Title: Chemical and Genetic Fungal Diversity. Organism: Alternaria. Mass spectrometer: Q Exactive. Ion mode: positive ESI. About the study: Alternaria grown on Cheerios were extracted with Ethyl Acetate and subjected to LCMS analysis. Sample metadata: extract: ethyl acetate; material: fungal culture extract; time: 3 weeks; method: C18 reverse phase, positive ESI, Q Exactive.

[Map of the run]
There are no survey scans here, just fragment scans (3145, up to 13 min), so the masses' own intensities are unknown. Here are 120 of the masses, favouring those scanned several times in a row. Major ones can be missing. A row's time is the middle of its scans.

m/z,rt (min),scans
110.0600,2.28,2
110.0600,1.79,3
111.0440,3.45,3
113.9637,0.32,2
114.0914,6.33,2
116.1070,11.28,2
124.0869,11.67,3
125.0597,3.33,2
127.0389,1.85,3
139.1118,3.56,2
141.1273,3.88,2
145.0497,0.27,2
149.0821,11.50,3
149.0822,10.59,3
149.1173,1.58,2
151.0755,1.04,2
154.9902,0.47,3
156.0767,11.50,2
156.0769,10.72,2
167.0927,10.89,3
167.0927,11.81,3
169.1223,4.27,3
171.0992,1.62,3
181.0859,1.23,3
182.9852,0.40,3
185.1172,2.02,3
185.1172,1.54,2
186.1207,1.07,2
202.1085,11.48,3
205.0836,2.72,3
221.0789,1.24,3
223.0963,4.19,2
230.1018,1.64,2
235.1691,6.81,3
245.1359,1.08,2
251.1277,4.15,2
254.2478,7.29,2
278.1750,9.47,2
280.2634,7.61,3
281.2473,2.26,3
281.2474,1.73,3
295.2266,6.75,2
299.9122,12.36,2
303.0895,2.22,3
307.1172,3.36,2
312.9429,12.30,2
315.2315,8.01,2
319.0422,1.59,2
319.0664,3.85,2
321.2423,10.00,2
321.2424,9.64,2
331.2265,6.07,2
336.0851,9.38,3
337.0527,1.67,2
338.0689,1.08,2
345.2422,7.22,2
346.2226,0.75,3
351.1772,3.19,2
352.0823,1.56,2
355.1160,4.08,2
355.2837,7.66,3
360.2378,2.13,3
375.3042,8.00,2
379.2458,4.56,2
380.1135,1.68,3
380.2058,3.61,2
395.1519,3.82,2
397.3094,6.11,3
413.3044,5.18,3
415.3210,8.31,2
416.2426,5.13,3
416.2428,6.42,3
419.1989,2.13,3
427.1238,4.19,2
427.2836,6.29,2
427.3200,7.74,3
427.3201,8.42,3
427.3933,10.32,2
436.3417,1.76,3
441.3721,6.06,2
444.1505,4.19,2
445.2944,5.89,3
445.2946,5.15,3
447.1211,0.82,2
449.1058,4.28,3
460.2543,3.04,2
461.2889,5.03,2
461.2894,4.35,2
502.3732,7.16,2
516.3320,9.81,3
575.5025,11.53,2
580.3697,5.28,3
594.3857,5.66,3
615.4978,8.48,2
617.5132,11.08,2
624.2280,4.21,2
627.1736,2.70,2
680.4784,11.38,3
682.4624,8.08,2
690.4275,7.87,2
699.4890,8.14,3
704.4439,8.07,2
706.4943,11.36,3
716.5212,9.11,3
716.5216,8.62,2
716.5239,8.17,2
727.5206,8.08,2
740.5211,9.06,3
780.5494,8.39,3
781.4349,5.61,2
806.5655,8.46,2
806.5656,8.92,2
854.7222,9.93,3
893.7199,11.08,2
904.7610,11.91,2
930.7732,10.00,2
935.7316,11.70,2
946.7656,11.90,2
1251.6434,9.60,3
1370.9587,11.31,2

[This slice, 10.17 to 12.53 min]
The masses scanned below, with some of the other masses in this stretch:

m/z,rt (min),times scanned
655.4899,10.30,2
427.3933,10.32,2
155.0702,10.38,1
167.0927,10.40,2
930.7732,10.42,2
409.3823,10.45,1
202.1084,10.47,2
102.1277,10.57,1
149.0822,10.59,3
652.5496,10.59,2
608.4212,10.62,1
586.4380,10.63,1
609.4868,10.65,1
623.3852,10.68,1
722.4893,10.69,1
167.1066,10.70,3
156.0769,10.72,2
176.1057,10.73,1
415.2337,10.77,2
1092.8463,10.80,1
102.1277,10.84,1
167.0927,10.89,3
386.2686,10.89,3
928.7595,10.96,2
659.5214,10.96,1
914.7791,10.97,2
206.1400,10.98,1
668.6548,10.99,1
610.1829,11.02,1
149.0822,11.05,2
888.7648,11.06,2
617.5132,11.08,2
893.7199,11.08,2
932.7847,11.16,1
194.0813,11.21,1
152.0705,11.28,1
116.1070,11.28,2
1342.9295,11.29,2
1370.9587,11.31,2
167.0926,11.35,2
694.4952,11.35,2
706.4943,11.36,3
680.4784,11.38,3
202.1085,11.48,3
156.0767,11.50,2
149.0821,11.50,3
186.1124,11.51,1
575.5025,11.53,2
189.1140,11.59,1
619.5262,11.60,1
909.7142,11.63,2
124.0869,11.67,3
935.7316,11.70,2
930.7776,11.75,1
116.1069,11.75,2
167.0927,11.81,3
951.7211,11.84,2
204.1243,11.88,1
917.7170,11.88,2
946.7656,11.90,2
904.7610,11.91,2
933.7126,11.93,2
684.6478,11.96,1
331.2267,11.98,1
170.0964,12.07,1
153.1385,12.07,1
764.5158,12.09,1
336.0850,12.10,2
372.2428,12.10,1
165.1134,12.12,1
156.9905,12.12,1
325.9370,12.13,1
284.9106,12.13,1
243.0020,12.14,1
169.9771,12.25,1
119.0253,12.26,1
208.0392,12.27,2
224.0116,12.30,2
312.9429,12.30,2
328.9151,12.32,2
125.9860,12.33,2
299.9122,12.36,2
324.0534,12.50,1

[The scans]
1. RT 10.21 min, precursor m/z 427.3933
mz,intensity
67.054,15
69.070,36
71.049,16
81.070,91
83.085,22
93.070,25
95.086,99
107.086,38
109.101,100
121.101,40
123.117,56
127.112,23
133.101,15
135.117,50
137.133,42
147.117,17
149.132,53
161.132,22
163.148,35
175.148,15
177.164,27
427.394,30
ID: Likely formula C30H50O ([M+H]+, ion C30H51O+). Estimated probability 0.95.
Structure candidates for C30H50O [M+H]+, most likely first:
0.29 Friedelin, CC1C(=O)CCC2C1(C)CCC1C2(C)CCC2(C)C3CC(C)(C)CCC3(C)CCC12C
0.08 Germanicol, CC1(C)C=C2C3CCC4C5(C)CCC(O)C(C)(C)C5CCC4(C)C3(C)CCC2(C)CC1
0.05 CC1C(=O)CCC2C1(C)CCC1(C)C3(C)CCC4(C)CCC(C)(C)CC4C3CCC21C
0.03 CC1CC(C)(C)CC2C1CCC1(C)C3CCC4(C)C(C)C(=O)CCC4C3(C)CCC21C
0.55 none of these

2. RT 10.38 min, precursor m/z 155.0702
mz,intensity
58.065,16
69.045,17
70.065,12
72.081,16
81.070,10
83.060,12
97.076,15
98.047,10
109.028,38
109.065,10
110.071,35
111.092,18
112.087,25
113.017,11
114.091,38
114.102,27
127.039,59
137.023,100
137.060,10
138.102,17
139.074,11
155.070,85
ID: Precursor loses H2O to 137.060, C2H4 to 127.039, C2H6O to 109.028. Low-mass fragments fit 127.039 C6H7O3+, 110.071 C5H8N3+, 109.028 C6H5O2+, 97.076 C5H9N2+, 83.060 C4H7N2+.

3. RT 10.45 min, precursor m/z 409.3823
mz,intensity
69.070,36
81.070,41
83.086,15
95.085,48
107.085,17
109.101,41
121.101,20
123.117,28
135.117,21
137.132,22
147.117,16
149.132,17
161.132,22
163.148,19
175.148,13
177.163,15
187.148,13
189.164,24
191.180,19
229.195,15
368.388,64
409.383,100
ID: Fragments: 109.101 C8H13+, 95.085 C7H11+, 81.070 C6H9+, 69.070 C5H9+. The ion is C30H49+. Estimated probability 1.00.

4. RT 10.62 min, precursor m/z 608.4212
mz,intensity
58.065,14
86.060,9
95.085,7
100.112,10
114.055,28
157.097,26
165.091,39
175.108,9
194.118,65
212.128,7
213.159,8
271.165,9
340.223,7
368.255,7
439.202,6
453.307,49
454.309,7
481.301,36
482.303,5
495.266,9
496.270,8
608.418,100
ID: Tentative composition C36H60NNaO3P+. Another ion of the same compound would help confirm this.

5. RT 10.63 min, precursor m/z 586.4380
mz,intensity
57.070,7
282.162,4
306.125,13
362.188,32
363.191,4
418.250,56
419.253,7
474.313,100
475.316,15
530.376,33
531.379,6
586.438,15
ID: Precursor loses C4H8 to 530.376. Likely formula C36H60NO3P ([M+H]+, ion C36H61NO3P+). Estimated probability 0.83.
Structure candidates for C36H60NO3P [M+H]+, most likely first:
0.11 CCCCN(CCCC)P(=O)(Oc1ccc(C(C)(C)C)cc1C(C)(C)C)Oc1ccc(C(C)(C)C)cc1C(C)(C)C (in silico)
0.03 CC(C)(C)c1cc(C(C)(C)C)c(OP(N)(=O)Oc2c(C(C)(C)C)cc(C(C)(C)C)cc2C(C)(C)C)c(C(C)(C)C)c1 (in silico)
0.86 none of these

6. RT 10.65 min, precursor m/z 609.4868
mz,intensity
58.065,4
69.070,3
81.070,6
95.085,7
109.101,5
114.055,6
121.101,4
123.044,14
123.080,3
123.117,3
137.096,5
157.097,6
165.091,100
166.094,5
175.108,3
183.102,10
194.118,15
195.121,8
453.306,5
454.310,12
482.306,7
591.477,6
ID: The ion is C40H65O4+. Estimated probability 0.91.

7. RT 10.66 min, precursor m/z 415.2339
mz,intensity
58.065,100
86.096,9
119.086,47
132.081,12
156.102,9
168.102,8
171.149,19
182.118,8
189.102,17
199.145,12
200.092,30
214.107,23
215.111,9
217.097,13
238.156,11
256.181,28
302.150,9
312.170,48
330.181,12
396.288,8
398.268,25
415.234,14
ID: Fragment formulas: 312.170 C18H22N3O2+, 200.092 C9H14NO4+, 119.086 C9H11+, 58.065 C3H8N+. Likely Tentoxin, CC(C)CC1NC(=O)C(C)N(C)C(=O)CNC(=O)C(=Cc2ccccc2)N(C)C1=O or a close isomer (C22H30N4O4, [M+H]+). Estimated probability 0.71.

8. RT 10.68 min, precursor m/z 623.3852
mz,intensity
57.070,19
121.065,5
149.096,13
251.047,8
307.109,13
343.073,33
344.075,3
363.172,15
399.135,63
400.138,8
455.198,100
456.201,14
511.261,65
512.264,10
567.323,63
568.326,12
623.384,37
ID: Precursor loses C4H8 to 567.323. Low-mass fragments fit 149.096 C10H13O+, 57.070 C4H9+. Ranked ion formulas (unconfirmed): C38H56O5P+ 0.27.

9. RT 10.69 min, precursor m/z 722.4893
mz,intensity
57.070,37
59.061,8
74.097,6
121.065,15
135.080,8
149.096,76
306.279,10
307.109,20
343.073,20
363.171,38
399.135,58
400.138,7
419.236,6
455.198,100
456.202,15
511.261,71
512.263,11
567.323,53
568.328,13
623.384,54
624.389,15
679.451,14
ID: Low-mass fragments fit 149.096 C10H13O+, 135.080 C9H11O+, 121.065 C8H9O+, 59.061 C2H7N2+, 57.070 C4H9+.

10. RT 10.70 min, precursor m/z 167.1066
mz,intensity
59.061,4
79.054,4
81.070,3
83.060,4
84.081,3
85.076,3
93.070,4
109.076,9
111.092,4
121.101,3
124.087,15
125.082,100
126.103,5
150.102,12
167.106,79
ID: Tentative composition C10H15O2+. Another ion of the same compound would help confirm this.

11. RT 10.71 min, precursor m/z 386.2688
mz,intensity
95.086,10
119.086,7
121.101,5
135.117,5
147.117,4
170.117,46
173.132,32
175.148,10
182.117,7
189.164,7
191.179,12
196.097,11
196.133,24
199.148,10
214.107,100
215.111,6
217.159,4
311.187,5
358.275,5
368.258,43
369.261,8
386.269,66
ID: Precursor loses H2O to 368.258. Likely formula C24H35NO3 ([M+H]+, ion C24H36NO3+). Estimated probability 0.92.

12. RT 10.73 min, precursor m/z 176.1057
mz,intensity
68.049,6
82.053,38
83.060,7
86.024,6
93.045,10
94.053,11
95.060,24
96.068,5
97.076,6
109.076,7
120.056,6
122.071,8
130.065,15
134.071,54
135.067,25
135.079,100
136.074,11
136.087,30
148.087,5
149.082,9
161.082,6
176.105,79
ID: Precursor loses C2H6O to 130.065. Low-mass fragments fit 149.082 C7H9N4+, 136.087 C7H10N3+, 135.067 C6H7N4+, 134.071 C7H8N3+, 130.065 C9H8N+.

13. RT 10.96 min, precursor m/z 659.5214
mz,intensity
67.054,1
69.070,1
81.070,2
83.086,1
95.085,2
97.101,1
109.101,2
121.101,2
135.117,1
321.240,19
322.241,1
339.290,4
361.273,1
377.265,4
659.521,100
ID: Likely formula C39H72O6 ([M+Na]+, ion C39H72NaO6+). Estimated probability 0.86.
Structure candidates for C39H72O6 [M+Na]+, most likely first:
0.11 CCCCCCC(O)CC=CCCCCCCCC(=O)OCCCOC(=O)CCCCCCCC=CCC(O)CCCCCC
0.05 CCCCCCCCC1OC1CCCCCCCC(=O)OCC(C)OC(=O)CCCCCCCC1OC1CCCCCCCC
0.84 none of these

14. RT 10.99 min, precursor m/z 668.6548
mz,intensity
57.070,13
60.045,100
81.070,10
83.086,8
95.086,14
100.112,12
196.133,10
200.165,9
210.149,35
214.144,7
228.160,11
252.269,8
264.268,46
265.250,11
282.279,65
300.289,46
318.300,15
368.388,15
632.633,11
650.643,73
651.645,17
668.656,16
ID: Likely formula C42H85NO4 ([M+H]+, ion C42H86NO4+). Estimated probability 0.97.

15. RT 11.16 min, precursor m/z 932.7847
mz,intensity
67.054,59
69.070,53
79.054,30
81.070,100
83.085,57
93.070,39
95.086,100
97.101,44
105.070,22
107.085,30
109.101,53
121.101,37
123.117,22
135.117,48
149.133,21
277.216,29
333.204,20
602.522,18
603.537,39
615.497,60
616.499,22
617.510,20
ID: Tentative composition C57H104NO8+.

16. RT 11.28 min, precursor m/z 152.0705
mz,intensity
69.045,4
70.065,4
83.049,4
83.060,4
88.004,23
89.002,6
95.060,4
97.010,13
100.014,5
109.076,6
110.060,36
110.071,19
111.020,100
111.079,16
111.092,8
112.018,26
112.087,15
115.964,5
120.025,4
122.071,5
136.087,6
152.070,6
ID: Precursor loses C2H2O to 110.060. Tentative composition C8H10NO2+. Some main peaks are unassigned, so the spectrum may be mixed.

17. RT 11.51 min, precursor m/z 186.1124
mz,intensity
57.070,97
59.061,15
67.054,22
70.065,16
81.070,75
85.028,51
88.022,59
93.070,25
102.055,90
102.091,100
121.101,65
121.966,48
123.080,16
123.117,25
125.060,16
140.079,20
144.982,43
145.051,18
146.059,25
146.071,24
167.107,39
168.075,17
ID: Precursor loses C5H7NO3 to 57.070. Likely formula C9H15NO3 ([M+H]+, ion C9H16NO3+). Estimated probability 0.79.
Structure candidates for C9H15NO3 [M+H]+, most likely first:
0.07 CC(=O)CC(=O)NC(=O)CC(C)C (in silico)
0.06 2-methyl-N-(3-oxobutanoyl)butanamide, CCC(C)C(=O)NC(=O)CC(C)=O
0.04 N-(3-oxobutanoyl)pentanamide, CCCCC(=O)NC(=O)CC(C)=O
0.83 none of these

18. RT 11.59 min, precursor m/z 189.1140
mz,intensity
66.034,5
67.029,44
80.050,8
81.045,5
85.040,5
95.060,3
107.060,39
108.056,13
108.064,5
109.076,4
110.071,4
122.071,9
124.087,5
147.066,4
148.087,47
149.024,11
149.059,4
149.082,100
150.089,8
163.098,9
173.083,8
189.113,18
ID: Low-mass fragments fit 149.082 C7H9N4+, 148.087 C8H10N3+, 108.056 C5H6N3+, 107.060 C6H7N2+, 67.029 C3H3N2+. Ranked ion formulas (unconfirmed): C10H13N4+ 0.33.

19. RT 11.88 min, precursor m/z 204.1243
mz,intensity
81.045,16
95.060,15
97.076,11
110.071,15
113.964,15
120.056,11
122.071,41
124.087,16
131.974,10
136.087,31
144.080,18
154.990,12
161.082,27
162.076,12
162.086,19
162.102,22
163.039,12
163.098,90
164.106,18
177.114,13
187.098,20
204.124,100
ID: Fragment formulas: 163.098 C8H11N4+, 122.071 C6H8N3+. The ion is C10H14N5+. Estimated probability 1.00.

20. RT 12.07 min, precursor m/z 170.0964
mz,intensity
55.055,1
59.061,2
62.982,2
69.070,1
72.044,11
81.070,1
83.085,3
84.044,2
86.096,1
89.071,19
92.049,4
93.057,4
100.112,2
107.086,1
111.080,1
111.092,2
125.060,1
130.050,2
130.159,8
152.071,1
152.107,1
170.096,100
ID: Precursor loses C6H6 to 92.049. The ion is C12H12N+. This scan alone may not settle the call.

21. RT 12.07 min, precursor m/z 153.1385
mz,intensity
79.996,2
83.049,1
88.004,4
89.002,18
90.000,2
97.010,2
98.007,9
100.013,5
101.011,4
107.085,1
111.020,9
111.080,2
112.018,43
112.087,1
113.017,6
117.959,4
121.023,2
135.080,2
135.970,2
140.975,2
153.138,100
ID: Tentative composition C9H17N2+. Another ion of the same compound would help confirm this.

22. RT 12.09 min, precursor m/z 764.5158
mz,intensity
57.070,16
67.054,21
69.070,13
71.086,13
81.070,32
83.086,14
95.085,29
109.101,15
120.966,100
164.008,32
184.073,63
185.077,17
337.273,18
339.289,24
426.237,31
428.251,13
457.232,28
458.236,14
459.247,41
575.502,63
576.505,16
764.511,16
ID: Tentative composition C41H76NNaO8P+. Estimated probability 0.78.

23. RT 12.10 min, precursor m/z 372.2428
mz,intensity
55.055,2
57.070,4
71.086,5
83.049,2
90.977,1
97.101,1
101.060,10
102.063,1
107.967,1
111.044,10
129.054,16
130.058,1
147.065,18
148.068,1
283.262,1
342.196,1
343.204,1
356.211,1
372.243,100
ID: Low-mass fragments fit 147.065 C6H11O4+, 129.054 C6H9O3+, 111.044 C6H7O2+, 101.060 C5H9O2+, 71.086 C5H11+.

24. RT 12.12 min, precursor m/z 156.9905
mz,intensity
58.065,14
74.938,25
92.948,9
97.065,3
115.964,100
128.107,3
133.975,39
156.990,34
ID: Reads as inorganic or metal-containing ion. Estimated probability 0.80.

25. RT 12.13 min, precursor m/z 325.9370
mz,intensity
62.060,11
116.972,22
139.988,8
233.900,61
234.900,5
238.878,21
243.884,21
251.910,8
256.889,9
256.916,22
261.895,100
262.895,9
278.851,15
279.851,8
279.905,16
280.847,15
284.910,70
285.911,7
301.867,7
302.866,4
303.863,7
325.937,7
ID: Reads as inorganic or metal-containing ion. Estimated probability 0.80.

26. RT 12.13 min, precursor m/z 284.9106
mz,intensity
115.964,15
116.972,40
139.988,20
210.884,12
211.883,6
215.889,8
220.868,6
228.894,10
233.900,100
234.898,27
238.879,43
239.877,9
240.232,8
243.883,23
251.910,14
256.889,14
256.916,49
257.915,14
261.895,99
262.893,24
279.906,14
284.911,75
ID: Reads as inorganic or metal-containing ion. Estimated probability 0.80.

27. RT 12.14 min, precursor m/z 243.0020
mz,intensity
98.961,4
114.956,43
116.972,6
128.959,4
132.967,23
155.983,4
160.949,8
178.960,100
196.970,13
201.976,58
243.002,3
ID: Reads as inorganic or metal-containing ion. Estimated probability 0.80.

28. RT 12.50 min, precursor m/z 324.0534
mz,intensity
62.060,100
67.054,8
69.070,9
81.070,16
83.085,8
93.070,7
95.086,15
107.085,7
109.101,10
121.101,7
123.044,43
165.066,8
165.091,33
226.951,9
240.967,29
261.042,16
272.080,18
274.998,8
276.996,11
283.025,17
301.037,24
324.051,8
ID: Low-mass fragments fit 123.044 C7H7O2+, 109.101 C8H13+, 95.086 C7H11+, 81.070 C6H9+, 62.060 C2H8NO+. Ranked ion formulas (unconfirmed): C14H14NO6S+ 0.41.

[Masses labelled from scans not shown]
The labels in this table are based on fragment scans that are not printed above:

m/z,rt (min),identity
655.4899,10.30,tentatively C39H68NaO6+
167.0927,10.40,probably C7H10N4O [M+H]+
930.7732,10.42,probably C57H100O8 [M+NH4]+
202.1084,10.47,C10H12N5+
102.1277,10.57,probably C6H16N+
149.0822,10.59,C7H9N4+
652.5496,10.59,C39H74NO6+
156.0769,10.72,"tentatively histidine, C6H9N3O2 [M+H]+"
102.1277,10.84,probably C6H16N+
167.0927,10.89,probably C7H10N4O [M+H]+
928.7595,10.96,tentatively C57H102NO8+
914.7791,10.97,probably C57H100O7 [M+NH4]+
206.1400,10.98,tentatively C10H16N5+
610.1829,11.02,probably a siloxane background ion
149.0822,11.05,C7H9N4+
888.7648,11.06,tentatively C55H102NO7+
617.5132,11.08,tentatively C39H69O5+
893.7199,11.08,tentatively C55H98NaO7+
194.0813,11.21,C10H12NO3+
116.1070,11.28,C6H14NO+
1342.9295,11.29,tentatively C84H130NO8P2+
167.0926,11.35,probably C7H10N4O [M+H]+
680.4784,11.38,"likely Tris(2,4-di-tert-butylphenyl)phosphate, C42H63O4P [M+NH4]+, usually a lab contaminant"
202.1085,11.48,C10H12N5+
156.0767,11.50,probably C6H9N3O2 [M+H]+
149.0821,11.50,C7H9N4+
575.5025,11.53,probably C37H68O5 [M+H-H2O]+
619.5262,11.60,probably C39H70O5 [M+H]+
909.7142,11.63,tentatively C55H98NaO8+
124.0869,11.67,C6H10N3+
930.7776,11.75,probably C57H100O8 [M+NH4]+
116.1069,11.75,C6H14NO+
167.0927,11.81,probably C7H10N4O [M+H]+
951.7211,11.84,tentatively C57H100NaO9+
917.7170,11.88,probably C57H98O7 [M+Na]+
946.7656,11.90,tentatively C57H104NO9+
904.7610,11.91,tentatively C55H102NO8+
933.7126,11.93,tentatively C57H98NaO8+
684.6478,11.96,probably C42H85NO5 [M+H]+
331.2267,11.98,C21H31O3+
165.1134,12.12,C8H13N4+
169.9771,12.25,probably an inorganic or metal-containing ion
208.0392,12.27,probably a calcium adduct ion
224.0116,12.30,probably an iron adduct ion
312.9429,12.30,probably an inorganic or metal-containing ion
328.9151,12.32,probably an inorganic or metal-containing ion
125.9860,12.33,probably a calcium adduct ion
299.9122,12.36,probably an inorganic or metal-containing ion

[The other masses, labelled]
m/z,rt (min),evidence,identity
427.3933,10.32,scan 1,probably C30H50O [M+H]+
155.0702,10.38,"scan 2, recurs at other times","unknown (perhaps background, or a peak's tail)"
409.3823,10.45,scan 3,C30H49+
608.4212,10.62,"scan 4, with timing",probably [M+Na]+ of the molecule that gives 586.4380 (C36H60NO3P)
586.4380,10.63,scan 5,probably C36H60NO3P [M+H]+
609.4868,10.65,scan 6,C40H65O4+
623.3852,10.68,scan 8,unknown
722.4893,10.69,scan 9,unknown
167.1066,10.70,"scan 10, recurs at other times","tentatively C10H15O2+ (perhaps background, or a peak's tail)"
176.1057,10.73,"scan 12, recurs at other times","unknown (perhaps background, or a peak's tail)"
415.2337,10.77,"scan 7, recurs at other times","likely Tentoxin or an isomer, C22H30N4O4 [M+H]+ (perhaps background, or a peak's tail)"
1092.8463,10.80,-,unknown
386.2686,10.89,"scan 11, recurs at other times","probably C24H35NO3 [M+H]+ (perhaps background, or a peak's tail)"
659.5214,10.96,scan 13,probably C39H72O6 [M+Na]+
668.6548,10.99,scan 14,probably C42H85NO4 [M+H]+
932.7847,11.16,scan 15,perhaps an isotope peak of C57H104NO8+
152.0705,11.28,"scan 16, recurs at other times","tentatively C8H10NO2+ (the spectrum may be mixed) (perhaps background, or a peak's tail)"
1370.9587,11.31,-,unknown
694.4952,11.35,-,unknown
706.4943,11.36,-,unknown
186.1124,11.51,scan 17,probably C9H15NO3 [M+H]+
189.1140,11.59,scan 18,unknown
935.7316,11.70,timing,probably [M+Na]+ of the molecule that gives 930.7776 (C57H100O8)
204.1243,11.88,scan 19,C10H14N5+
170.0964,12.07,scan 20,probably C12H12N+
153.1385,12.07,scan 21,tentatively C9H17N2+
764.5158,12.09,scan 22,tentatively C41H76NNaO8P+
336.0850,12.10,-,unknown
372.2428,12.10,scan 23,unknown
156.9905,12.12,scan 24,probably an inorganic or metal-containing ion
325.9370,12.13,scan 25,probably an inorganic or metal-containing ion
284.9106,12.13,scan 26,probably an inorganic or metal-containing ion
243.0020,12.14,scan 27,probably an inorganic or metal-containing ion
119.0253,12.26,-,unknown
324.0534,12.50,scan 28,unknown

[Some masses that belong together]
- At 10.63 min, 2 masses probably come from one molecule, C36H60NO3P: 586.4380 [M+H]+ and 608.4212 [M+Na]+.
- At 11.75 min, 2 masses probably come from one molecule, C57H100O8: 930.7776 [M+NH4]+ and 935.7316 [M+Na]+.